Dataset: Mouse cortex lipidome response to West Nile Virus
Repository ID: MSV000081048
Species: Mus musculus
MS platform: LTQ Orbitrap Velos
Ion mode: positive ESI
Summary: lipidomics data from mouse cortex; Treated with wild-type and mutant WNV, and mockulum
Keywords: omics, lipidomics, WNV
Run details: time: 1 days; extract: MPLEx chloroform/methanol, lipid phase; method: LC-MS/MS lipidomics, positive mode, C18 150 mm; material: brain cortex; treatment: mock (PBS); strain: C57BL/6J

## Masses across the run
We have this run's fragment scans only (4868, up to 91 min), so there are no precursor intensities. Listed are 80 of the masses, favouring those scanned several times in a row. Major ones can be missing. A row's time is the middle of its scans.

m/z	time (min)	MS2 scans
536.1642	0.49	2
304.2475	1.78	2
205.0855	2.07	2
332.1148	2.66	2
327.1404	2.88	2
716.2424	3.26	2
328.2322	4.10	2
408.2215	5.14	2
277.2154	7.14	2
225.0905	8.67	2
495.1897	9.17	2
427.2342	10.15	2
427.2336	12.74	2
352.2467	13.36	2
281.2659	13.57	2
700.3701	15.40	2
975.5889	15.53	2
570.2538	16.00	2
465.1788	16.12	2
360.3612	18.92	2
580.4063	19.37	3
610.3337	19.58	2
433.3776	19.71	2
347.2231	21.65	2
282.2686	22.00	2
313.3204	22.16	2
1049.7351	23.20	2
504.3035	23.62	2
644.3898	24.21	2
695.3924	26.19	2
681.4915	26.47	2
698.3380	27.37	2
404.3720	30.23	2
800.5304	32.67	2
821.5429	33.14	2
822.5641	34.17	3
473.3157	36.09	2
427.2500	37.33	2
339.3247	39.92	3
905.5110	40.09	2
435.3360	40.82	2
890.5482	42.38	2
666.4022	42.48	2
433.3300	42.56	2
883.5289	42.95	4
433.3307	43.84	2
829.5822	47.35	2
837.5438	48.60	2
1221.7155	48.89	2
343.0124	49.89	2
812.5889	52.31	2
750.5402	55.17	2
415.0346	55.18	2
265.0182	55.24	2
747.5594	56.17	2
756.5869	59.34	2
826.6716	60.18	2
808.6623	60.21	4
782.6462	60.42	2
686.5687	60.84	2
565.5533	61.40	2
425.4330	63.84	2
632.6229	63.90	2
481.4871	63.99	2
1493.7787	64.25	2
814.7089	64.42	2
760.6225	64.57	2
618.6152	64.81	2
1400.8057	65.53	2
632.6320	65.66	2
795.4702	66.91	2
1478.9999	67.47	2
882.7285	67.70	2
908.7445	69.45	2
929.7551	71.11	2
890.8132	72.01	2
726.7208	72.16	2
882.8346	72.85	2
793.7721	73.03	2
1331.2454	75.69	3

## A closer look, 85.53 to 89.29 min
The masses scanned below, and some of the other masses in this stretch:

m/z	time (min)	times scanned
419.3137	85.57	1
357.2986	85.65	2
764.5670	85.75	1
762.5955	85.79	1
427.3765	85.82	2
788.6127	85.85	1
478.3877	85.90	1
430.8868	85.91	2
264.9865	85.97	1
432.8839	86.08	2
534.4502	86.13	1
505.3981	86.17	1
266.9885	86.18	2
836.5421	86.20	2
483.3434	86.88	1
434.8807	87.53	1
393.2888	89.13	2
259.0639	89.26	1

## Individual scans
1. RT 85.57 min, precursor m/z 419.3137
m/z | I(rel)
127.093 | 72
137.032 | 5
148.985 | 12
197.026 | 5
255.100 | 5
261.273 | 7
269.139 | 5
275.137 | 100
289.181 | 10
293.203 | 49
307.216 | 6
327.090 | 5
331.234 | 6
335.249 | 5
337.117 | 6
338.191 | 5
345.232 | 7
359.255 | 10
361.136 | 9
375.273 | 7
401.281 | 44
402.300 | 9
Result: Best ion formula, uncertain: C26H43O4+. A better scan would help confirm this. Much of the strong signal is not assigned to this ion.

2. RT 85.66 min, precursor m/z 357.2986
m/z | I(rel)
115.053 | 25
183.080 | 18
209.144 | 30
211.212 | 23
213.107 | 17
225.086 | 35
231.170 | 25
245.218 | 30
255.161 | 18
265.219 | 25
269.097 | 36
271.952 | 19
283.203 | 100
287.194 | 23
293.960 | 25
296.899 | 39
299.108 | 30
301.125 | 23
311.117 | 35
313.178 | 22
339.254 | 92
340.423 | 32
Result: Best ion formula, uncertain: C21H41O4+. A better scan would help confirm this. Much of the strong signal is not assigned to this ion.

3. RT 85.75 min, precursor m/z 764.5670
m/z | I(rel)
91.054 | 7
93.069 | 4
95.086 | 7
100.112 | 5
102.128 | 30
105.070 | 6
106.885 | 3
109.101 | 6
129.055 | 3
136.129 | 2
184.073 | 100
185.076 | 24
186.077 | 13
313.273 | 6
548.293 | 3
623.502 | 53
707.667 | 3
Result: By mass alone: 109.101 C8H13+, 105.070 C8H9+, 102.128 C6H16N+, 100.112 C6H14N+, 95.086 C7H11+, 91.054 C7H7+.

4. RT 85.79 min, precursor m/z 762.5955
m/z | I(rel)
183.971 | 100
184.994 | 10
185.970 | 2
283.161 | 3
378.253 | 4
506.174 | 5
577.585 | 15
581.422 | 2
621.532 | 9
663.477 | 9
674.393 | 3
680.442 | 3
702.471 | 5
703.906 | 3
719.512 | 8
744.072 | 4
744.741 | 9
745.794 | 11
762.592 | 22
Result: Best ion formula, uncertain: C42H85NO8P+. A better scan would help confirm this. Much of the strong signal is not assigned to this ion.

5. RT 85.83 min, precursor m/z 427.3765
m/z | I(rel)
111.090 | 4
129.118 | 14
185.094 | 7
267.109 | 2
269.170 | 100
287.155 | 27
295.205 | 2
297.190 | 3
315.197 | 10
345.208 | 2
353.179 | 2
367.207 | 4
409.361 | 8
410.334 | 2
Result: Composition C26H51O4+; not identified further. A better scan would help confirm this. Much of the strong signal is not assigned to this ion.

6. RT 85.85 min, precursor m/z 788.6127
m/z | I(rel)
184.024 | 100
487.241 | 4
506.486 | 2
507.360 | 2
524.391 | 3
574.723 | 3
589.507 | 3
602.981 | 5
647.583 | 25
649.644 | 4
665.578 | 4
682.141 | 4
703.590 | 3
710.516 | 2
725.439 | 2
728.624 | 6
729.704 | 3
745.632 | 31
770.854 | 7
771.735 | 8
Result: Best ion formula, uncertain: C44H87NO8P+. Class: Glycerophospholipids.
Peaks:
- 184.024 = C7H6NO5+

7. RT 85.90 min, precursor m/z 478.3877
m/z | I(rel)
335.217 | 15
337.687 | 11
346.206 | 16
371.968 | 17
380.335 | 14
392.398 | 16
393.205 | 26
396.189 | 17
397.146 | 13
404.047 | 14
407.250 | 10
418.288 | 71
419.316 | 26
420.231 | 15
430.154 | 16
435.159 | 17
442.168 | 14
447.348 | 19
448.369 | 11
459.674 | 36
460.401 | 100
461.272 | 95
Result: Best ion formula, uncertain: C29H52NO4+. A better scan would help confirm this.

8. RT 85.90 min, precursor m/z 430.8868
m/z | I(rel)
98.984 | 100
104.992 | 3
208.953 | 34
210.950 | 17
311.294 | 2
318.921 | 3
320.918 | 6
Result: Reads as inorganic or metal-containing ion.

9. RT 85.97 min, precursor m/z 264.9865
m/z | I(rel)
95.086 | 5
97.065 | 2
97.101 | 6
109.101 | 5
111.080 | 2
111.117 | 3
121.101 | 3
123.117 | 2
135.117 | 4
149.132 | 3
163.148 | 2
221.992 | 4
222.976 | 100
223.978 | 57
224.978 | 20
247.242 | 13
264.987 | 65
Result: Precursor loses C2H2O to 222.976.

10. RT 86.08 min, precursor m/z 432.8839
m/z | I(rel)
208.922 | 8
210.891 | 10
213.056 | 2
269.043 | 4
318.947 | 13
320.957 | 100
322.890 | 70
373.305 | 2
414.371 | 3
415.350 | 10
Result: Reads as inorganic or metal-containing ion.

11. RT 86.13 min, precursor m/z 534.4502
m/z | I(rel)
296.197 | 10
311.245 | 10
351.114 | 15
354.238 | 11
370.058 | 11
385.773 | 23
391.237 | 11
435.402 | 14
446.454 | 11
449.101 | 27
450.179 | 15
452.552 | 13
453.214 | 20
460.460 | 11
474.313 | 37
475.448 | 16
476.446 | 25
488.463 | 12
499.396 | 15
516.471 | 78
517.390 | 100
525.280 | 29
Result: Best ion formula, uncertain: C33H60NO4+. A better scan would help confirm this. Much of the strong signal is not assigned to this ion.

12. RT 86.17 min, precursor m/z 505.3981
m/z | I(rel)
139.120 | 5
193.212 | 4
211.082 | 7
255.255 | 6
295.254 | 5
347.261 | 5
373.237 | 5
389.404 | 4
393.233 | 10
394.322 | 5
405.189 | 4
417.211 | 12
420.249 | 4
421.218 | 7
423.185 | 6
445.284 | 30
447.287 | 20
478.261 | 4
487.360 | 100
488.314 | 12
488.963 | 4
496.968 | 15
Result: Best ion formula, uncertain: C30H53N2O4+. A better scan would help confirm this. Much of the strong signal is not assigned to this ion.

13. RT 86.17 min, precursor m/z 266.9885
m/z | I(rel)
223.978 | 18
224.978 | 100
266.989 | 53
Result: Reads as inorganic or metal-containing ion.

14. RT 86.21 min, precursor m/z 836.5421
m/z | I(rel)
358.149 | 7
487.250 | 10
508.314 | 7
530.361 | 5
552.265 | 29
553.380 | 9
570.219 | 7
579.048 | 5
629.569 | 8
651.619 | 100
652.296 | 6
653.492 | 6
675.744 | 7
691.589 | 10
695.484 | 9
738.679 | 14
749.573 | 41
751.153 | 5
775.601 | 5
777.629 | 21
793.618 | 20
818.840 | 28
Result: Best ion formula, uncertain: C46H79NO10P+. A better scan would help confirm this.

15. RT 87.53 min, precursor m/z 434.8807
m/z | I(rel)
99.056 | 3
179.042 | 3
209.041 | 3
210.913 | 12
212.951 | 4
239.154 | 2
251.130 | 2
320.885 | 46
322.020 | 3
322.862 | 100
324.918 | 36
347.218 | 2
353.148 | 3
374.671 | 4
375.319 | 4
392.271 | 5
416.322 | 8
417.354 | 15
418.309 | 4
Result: Reads as inorganic or metal-containing ion. A better scan would help confirm this.

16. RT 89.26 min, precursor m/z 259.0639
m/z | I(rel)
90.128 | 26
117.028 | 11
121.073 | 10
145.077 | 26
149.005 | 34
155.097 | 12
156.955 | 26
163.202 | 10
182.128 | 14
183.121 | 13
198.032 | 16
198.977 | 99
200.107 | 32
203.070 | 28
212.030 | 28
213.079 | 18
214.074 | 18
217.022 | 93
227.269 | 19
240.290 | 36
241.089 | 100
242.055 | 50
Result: No annotation.

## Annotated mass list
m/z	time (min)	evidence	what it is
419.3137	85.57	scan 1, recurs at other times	tentatively C26H43O4+ (the spectrum may be mixed) (perhaps background, or a peak's tail)
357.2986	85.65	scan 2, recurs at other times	tentatively C21H41O4+ (the spectrum may be mixed) (perhaps background, or a peak's tail)
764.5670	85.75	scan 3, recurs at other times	unknown (perhaps background, or a peak's tail)
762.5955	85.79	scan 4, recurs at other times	tentatively C42H85NO8P+ (the spectrum may be mixed) (perhaps background, or a peak's tail)
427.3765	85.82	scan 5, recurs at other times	probably C26H51O4+ (the spectrum may be mixed) (perhaps background, or a peak's tail)
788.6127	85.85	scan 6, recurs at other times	tentatively C44H87NO8P+ (perhaps background, or a peak's tail)
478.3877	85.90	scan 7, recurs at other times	tentatively C29H52NO4+ (perhaps background, or a peak's tail)
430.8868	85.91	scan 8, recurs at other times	probably an inorganic or metal-containing ion (perhaps background, or a peak's tail)
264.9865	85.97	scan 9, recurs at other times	unknown (perhaps background, or a peak's tail)
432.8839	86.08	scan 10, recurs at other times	probably an inorganic or metal-containing ion (perhaps background, or a peak's tail)
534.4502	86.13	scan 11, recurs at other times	tentatively C33H60NO4+ (the spectrum may be mixed) (perhaps background, or a peak's tail)
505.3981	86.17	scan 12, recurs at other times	tentatively C30H53N2O4+ (the spectrum may be mixed) (perhaps background, or a peak's tail)
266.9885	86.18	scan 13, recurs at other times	probably an inorganic or metal-containing ion (perhaps background, or a peak's tail)
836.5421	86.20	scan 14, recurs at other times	tentatively C46H79NO10P+ (perhaps background, or a peak's tail)
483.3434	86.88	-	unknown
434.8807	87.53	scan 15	probably an inorganic or metal-containing ion
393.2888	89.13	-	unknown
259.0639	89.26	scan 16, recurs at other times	unknown (perhaps background, or a peak's tail)